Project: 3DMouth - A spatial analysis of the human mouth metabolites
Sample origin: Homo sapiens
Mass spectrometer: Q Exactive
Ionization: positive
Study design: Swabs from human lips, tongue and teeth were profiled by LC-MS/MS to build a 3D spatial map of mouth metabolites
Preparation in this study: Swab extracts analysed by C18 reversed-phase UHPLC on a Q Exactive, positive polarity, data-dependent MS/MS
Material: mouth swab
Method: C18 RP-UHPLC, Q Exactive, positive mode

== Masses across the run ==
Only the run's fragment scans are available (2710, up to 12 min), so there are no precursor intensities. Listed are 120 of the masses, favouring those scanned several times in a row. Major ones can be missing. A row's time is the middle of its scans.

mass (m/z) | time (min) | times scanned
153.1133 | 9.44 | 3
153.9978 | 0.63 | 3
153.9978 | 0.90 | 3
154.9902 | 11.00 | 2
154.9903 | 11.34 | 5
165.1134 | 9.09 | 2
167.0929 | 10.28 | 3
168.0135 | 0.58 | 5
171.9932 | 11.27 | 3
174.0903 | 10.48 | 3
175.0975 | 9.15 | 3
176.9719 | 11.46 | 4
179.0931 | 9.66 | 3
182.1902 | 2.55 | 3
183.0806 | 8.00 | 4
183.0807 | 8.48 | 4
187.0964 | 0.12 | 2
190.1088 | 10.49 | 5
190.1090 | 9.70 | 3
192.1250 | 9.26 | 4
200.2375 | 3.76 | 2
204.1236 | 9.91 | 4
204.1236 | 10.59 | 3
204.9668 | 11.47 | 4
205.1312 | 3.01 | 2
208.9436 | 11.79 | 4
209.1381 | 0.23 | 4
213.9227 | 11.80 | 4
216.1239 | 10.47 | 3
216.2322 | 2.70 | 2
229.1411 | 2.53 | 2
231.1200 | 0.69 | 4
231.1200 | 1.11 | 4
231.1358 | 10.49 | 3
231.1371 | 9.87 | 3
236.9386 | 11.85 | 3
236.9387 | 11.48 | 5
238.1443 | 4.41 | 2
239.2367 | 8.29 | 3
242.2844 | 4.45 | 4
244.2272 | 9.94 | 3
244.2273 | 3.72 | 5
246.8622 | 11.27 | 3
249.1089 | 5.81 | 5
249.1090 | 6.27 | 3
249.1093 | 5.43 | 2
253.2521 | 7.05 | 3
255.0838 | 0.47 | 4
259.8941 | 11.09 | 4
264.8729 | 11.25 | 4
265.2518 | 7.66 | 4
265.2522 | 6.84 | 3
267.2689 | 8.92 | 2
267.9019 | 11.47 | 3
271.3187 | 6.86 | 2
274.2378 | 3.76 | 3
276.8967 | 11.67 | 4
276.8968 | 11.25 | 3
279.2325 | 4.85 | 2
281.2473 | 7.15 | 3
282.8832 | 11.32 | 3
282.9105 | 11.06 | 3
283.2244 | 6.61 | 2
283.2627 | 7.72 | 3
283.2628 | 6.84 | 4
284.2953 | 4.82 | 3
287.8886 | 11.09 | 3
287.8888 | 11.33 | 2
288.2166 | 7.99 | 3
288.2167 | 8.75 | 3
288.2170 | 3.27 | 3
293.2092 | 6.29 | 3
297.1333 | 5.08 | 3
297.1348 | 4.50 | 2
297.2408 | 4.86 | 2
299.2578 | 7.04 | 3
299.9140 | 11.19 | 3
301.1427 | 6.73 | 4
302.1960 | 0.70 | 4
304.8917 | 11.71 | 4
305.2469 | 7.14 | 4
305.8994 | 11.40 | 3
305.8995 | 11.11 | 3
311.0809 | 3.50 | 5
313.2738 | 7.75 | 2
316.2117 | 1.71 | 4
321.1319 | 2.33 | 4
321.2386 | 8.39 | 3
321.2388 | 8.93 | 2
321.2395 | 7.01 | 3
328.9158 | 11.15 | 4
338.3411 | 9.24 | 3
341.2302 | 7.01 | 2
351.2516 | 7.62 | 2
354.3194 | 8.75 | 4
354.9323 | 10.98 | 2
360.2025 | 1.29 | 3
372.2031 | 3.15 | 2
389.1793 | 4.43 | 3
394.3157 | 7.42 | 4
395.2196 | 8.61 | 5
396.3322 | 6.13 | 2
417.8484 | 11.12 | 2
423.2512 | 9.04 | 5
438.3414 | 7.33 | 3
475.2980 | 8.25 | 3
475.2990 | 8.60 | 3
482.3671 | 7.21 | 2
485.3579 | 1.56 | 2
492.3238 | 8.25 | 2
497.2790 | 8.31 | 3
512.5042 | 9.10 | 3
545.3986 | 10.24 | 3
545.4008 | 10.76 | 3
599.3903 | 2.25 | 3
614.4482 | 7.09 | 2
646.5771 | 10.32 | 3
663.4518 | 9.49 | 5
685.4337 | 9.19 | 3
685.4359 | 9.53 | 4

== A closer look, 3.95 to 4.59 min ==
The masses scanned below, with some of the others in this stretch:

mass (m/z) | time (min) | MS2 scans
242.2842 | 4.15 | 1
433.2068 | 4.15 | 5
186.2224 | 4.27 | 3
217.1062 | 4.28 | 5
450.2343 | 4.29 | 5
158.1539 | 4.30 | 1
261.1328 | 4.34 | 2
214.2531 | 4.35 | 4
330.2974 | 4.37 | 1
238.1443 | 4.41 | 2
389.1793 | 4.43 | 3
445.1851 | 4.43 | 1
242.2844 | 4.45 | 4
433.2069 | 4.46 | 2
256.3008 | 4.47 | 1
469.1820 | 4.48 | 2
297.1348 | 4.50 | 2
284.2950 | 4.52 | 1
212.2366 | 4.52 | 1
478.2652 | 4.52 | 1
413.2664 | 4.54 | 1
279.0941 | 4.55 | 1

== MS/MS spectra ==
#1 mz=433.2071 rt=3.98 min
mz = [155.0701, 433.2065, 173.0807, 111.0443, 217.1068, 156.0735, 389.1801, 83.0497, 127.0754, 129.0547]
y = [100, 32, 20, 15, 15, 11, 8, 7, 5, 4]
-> Fragment formulas: 389.1801 C18H29O9+, 217.1068 C10H17O5+, 173.0807 C8H13O4+, 155.0701 C8H11O3+, 111.0443 C6H7O2+, 83.0497 C5H7O+. [M+H]+ of C20H32O10; best candidate, uncertain: 1,4,7,14,17,20-hexaoxacyclohexacosane-8,13,21,26-tetrone, O=C1CCCCC(=O)OCCOCCOC(=O)CCCCC(=O)OCCOCCO1. Estimated probability 0.67.
Chance of each structure for C20H32O10 [M+H]+: 1,4,7,14,17,20-hexaoxacyclohexacosane-8,13,21,26-tetrone, O=C1CCCCC(=O)OCCOCCOC(=O)CCCCC(=O)OCCOCCO1 0.67; something else 0.33

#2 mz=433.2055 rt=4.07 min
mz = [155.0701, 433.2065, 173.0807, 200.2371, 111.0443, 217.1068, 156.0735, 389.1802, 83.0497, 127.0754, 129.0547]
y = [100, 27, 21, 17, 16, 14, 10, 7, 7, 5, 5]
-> Assigned product ions: 173.0807 C8H13O4+, 155.0701 C8H11O3+, 111.0443 C6H7O2+. [M+H]+ of C20H32O10; best candidate, uncertain: 1,4,7,14,17,20-hexaoxacyclohexacosane-8,13,21,26-tetrone, O=C1CCCCC(=O)OCCOCCOC(=O)CCCCC(=O)OCCOCCO1. Estimated probability 0.67.
Chance of each structure for C20H32O10 [M+H]+: 1,4,7,14,17,20-hexaoxacyclohexacosane-8,13,21,26-tetrone, O=C1CCCCC(=O)OCCOCCOC(=O)CCCCC(=O)OCCOCCO1 0.67; something else 0.33

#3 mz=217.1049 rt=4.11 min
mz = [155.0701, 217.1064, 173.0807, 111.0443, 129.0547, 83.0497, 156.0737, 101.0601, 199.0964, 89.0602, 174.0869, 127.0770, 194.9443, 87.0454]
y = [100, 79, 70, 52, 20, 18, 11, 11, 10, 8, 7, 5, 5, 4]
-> Fragment formulas: 173.0807 C8H13O4+, 155.0701 C8H11O3+, 111.0443 C6H7O2+. [M+H]+ of C10H16O5; best candidate, uncertain: Lactone G (AA-DEG), O=C1CCCCC(=O)OCCOCCO1. Estimated probability 0.63.
Chance of each structure for C10H16O5 [M+H]+: Lactone G (AA-DEG), O=C1CCCCC(=O)OCCOCCO1 0.63; something else 0.37

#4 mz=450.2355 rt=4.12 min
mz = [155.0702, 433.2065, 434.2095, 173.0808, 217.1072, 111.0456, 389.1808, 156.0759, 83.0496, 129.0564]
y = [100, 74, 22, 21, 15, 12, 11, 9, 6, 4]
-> Peaks explained: 433.2065 C20H33O10+, 217.1072 C10H17O5+, 173.0808 C8H13O4+, 155.0702 C8H11O3+. [M+NH4]+ of C20H32O10, probably 1,4,7,14,17,20-hexaoxacyclohexacosane-8,13,21,26-tetrone, O=C1CCCCC(=O)OCCOCCOC(=O)CCCCC(=O)OCCOCCO1. Estimated probability 0.74. Likely class: Carboxylic acids and derivatives.
Chance of each structure for C20H32O10 [M+NH4]+: 1,4,7,14,17,20-hexaoxacyclohexacosane-8,13,21,26-tetrone, O=C1CCCCC(=O)OCCOCCOC(=O)CCCCC(=O)OCCOCCO1 0.74; something else 0.26

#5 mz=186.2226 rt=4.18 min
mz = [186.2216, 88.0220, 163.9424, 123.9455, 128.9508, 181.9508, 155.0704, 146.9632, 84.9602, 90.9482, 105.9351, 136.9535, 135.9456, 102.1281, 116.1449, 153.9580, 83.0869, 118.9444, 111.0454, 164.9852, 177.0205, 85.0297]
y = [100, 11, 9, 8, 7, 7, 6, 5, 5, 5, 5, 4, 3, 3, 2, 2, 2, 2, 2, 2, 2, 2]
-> Best ion formula, uncertain: C12H28N+. Possibly formed in the source.

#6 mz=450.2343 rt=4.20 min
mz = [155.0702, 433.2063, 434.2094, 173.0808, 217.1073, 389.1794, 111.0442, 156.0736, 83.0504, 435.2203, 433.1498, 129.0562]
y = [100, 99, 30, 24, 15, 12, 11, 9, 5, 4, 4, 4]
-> Peaks explained: 433.2063 C20H33O10+, 155.0702 C8H11O3+. [M+NH4]+ of C20H32O10, probably 1,4,7,14,17,20-hexaoxacyclohexacosane-8,13,21,26-tetrone, O=C1CCCCC(=O)OCCOCCOC(=O)CCCCC(=O)OCCOCCO1. Estimated probability 0.74.
Chance of each structure for C20H32O10 [M+NH4]+: 1,4,7,14,17,20-hexaoxacyclohexacosane-8,13,21,26-tetrone, O=C1CCCCC(=O)OCCOCCOC(=O)CCCCC(=O)OCCOCCO1 0.74; something else 0.26

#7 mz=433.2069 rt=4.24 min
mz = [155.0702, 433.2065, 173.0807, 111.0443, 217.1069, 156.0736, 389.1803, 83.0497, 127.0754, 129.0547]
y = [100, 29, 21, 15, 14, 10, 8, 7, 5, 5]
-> [M+H]+ of C20H32O10; best candidate, uncertain: 1,4,7,14,17,20-hexaoxacyclohexacosane-8,13,21,26-tetrone, O=C1CCCCC(=O)OCCOCCOC(=O)CCCCC(=O)OCCOCCO1. Estimated probability 0.67.
Chance of each structure for C20H32O10 [M+H]+: 1,4,7,14,17,20-hexaoxacyclohexacosane-8,13,21,26-tetrone, O=C1CCCCC(=O)OCCOCCOC(=O)CCCCC(=O)OCCOCCO1 0.67; something else 0.33

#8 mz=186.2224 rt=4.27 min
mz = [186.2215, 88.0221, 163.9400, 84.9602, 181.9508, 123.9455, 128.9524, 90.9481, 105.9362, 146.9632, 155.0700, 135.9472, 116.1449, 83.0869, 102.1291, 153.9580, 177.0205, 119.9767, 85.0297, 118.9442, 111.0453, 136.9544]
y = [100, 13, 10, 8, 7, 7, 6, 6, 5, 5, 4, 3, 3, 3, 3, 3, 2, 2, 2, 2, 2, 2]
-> Best ion formula, uncertain: C12H28N+. Possibly formed in the source.

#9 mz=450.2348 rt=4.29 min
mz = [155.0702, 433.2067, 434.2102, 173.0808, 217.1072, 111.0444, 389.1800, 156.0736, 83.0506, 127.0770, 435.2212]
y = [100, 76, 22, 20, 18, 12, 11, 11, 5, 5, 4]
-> Assigned product ions: 433.2067 C20H33O10+, 217.1072 C10H17O5+, 173.0808 C8H13O4+, 155.0702 C8H11O3+. [M+NH4]+ of C20H32O10, probably 1,4,7,14,17,20-hexaoxacyclohexacosane-8,13,21,26-tetrone, O=C1CCCCC(=O)OCCOCCOC(=O)CCCCC(=O)OCCOCCO1. Estimated probability 0.74.
Chance of each structure for C20H32O10 [M+NH4]+: 1,4,7,14,17,20-hexaoxacyclohexacosane-8,13,21,26-tetrone, O=C1CCCCC(=O)OCCOCCOC(=O)CCCCC(=O)OCCOCCO1 0.74; something else 0.26

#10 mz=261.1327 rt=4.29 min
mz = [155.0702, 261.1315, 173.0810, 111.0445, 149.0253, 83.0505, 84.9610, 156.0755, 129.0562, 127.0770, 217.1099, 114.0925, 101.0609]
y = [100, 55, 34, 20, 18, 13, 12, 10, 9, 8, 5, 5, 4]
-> Reads as magnesium adduct ion (MgC12H19N3O2+). Estimated probability 0.65.

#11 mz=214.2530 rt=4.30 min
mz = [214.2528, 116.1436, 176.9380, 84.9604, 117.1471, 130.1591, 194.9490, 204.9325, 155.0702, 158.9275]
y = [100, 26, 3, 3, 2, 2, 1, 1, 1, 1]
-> Composition C14H32N+; not identified further. A better scan would help confirm this. Estimated probability 0.98.

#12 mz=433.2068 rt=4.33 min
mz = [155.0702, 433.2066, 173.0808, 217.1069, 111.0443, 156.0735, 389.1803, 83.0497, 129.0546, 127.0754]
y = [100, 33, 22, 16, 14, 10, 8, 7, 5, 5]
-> Assigned product ions: 389.1803 C18H29O9+, 217.1069 C10H17O5+, 173.0808 C8H13O4+, 155.0702 C8H11O3+, 111.0443 C6H7O2+, 83.0497 C5H7O+. [M+H]+ of C20H32O10; best candidate, uncertain: 1,4,7,14,17,20-hexaoxacyclohexacosane-8,13,21,26-tetrone, O=C1CCCCC(=O)OCCOCCOC(=O)CCCCC(=O)OCCOCCO1. Estimated probability 0.67.
Chance of each structure for C20H32O10 [M+H]+: 1,4,7,14,17,20-hexaoxacyclohexacosane-8,13,21,26-tetrone, O=C1CCCCC(=O)OCCOCCOC(=O)CCCCC(=O)OCCOCCO1 0.67; something else 0.33

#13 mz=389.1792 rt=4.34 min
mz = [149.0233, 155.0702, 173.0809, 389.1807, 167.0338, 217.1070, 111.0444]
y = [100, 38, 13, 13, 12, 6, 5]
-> Assigned ions: 173.0809 C8H13O4+, 167.0338 C8H7O4+, 155.0702 C8H11O3+, 149.0233 C8H5O3+. [M+H]+ of C18H28O9; best candidate, uncertain: 1,4,7,14,17-pentaoxacyclotricosane-8,13,18,23-tetrone, O=C1CCCCC(=O)OCCOC(=O)CCCCC(=O)OCCOCCO1. Estimated probability 0.62.
Chance of each structure for C18H28O9 [M+H]+: 1,4,7,14,17-pentaoxacyclotricosane-8,13,18,23-tetrone, O=C1CCCCC(=O)OCCOC(=O)CCCCC(=O)OCCOCCO1 0.62; something else 0.38

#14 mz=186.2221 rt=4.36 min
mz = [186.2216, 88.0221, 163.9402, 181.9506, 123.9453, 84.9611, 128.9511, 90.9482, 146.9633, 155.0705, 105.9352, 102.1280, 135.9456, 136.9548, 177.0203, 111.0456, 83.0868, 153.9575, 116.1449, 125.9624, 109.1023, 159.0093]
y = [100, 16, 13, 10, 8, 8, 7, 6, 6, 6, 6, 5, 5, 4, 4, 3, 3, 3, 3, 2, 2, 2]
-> Best ion formula, uncertain: C12H28N+. Possibly formed in the source.

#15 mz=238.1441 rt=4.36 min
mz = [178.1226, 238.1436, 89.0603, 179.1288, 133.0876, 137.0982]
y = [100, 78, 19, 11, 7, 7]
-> Assigned ions: 178.1226 C11H16NO+, 137.0982 C9H13O+. Ion C13H20NO3+, likely [M+H]+ of C13H19NO3; structure open. Estimated probability 0.75.

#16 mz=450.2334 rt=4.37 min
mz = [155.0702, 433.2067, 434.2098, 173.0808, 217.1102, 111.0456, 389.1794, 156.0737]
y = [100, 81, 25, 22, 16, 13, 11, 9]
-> Assigned product ions: 433.2067 C20H33O10+, 173.0808 C8H13O4+, 155.0702 C8H11O3+, 111.0456 C6H7O2+. [M+NH4]+ of C20H32O10, probably 1,4,7,14,17,20-hexaoxacyclohexacosane-8,13,21,26-tetrone, O=C1CCCCC(=O)OCCOCCOC(=O)CCCCC(=O)OCCOCCO1. Estimated probability 0.74.
Chance of each structure for C20H32O10 [M+NH4]+: 1,4,7,14,17,20-hexaoxacyclohexacosane-8,13,21,26-tetrone, O=C1CCCCC(=O)OCCOCCOC(=O)CCCCC(=O)OCCOCCO1 0.74; something else 0.26

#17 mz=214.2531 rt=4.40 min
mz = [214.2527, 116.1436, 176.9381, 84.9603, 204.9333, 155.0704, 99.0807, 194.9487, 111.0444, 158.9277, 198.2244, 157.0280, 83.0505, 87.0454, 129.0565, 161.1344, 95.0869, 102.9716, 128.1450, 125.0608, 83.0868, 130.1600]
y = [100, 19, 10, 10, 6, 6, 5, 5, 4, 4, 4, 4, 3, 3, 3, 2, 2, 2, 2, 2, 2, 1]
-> Best ion formula, uncertain: C14H32N+. A better scan would help confirm this.

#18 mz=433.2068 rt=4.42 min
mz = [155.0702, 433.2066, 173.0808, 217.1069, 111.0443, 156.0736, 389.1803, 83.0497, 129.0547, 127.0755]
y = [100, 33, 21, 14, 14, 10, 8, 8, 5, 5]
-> Peaks explained: 217.1069 C10H17O5+, 173.0808 C8H13O4+, 155.0702 C8H11O3+, 111.0443 C6H7O2+. [M+H]+ of C20H32O10; best candidate, uncertain: 1,4,7,14,17,20-hexaoxacyclohexacosane-8,13,21,26-tetrone, O=C1CCCCC(=O)OCCOCCOC(=O)CCCCC(=O)OCCOCCO1. Estimated probability 0.67. Likely class: Carboxylic acids and derivatives.
Chance of each structure for C20H32O10 [M+H]+: 1,4,7,14,17,20-hexaoxacyclohexacosane-8,13,21,26-tetrone, O=C1CCCCC(=O)OCCOCCOC(=O)CCCCC(=O)OCCOCCO1 0.67; something else 0.33

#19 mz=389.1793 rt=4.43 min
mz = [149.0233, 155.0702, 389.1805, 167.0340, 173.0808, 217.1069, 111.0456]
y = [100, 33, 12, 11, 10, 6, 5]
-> Fragment formulas: 173.0808 C8H13O4+, 167.0340 C8H7O4+, 155.0702 C8H11O3+, 149.0233 C8H5O3+. [M+H]+ of C18H28O9; best candidate, uncertain: 1,4,7,14,17-pentaoxacyclotricosane-8,13,18,23-tetrone, O=C1CCCCC(=O)OCCOC(=O)CCCCC(=O)OCCOCCO1. Estimated probability 0.62.
Chance of each structure for C18H28O9 [M+H]+: 1,4,7,14,17-pentaoxacyclotricosane-8,13,18,23-tetrone, O=C1CCCCC(=O)OCCOC(=O)CCCCC(=O)OCCOCCO1 0.62; something else 0.38

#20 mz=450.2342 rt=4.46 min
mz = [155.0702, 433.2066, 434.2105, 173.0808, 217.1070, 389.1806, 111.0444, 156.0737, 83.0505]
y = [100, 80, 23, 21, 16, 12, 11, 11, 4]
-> Assigned ions: 433.2066 C20H33O10+, 217.1070 C10H17O5+, 173.0808 C8H13O4+, 155.0702 C8H11O3+. [M+NH4]+ of C20H32O10, probably 1,4,7,14,17,20-hexaoxacyclohexacosane-8,13,21,26-tetrone, O=C1CCCCC(=O)OCCOCCOC(=O)CCCCC(=O)OCCOCCO1. Estimated probability 0.74.
Chance of each structure for C20H32O10 [M+NH4]+: 1,4,7,14,17,20-hexaoxacyclohexacosane-8,13,21,26-tetrone, O=C1CCCCC(=O)OCCOCCOC(=O)CCCCC(=O)OCCOCCO1 0.74; something else 0.26

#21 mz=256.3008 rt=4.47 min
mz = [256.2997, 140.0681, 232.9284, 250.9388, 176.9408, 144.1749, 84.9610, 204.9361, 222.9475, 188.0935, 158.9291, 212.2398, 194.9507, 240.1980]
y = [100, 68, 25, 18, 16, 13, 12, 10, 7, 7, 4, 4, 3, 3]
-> Best ion formula, uncertain: C17H38N+. The call may need more than this one scan. Some main peaks are unassigned, so the spectrum may be mixed.

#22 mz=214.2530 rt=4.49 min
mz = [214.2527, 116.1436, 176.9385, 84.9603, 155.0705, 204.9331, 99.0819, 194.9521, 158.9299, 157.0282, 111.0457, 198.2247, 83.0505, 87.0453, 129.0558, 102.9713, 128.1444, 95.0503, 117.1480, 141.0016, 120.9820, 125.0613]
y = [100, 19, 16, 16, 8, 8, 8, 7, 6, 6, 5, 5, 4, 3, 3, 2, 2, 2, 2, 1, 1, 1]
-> Best ion formula, uncertain: C14H32N+. A better scan would help confirm this.

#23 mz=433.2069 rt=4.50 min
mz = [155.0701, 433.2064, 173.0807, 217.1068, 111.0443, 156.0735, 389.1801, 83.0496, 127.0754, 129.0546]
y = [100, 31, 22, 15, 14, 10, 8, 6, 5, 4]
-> Fragment formulas: 217.1068 C10H17O5+, 173.0807 C8H13O4+, 155.0701 C8H11O3+, 111.0443 C6H7O2+. [M+H]+ of C20H32O10; best candidate, uncertain: 1,4,7,14,17,20-hexaoxacyclohexacosane-8,13,21,26-tetrone, O=C1CCCCC(=O)OCCOCCOC(=O)CCCCC(=O)OCCOCCO1. Estimated probability 0.67.
Chance of each structure for C20H32O10 [M+H]+: 1,4,7,14,17,20-hexaoxacyclohexacosane-8,13,21,26-tetrone, O=C1CCCCC(=O)OCCOCCOC(=O)CCCCC(=O)OCCOCCO1 0.67; something else 0.33

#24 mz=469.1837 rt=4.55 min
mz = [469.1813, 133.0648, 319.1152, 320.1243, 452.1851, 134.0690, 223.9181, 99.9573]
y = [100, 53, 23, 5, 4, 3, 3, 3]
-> Best ion formula, uncertain: C24H30NaO8+. Estimated probability 0.54.

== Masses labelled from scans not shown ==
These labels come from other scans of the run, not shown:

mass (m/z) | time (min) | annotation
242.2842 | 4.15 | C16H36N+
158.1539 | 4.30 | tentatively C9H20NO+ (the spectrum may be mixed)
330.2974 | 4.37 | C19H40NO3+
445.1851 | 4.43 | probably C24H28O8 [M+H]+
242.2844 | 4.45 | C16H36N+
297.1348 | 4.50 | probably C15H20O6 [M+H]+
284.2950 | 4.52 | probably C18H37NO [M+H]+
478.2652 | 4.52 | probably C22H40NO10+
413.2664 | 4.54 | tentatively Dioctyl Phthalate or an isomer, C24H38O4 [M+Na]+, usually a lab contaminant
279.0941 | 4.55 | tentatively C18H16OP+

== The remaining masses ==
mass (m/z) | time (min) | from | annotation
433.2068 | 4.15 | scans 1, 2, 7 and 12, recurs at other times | tentatively 1,4,7,14,17,20-hexaoxacyclohexacosane-8,13,21,26-tetrone, C20H32O10 [M+H]+, usually a lab contaminant (perhaps background, or a peak's tail)
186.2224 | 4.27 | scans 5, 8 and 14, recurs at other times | tentatively C12H28N+ (perhaps background, or a peak's tail)
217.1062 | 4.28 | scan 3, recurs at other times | tentatively Lactone G (AA-DEG), C10H16O5 [M+H]+, usually a lab contaminant (perhaps background, or a peak's tail)
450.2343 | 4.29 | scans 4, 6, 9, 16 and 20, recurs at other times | likely 1,4,7,14,17,20-hexaoxacyclohexacosane-8,13,21,26-tetrone, C20H32O10 [M+NH4]+, usually a lab contaminant (perhaps background, or a peak's tail)
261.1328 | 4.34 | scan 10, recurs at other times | probably a magnesium adduct ion (perhaps background, or a peak's tail)
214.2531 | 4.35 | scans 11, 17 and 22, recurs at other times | probably C14H32N+ (perhaps background, or a peak's tail)
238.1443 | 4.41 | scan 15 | probably C13H19NO3 [M+H]+
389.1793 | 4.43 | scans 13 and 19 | tentatively 1,4,7,14,17-pentaoxacyclotricosane-8,13,18,23-tetrone, C18H28O9 [M+H]+, usually a lab contaminant
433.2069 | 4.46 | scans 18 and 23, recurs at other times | tentatively 1,4,7,14,17,20-hexaoxacyclohexacosane-8,13,21,26-tetrone, C20H32O10 [M+H]+, usually a lab contaminant (perhaps background, or a peak's tail)
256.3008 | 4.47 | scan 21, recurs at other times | tentatively C17H38N+ (the spectrum may be mixed) (perhaps background, or a peak's tail)
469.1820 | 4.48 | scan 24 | tentatively C24H30NaO8+
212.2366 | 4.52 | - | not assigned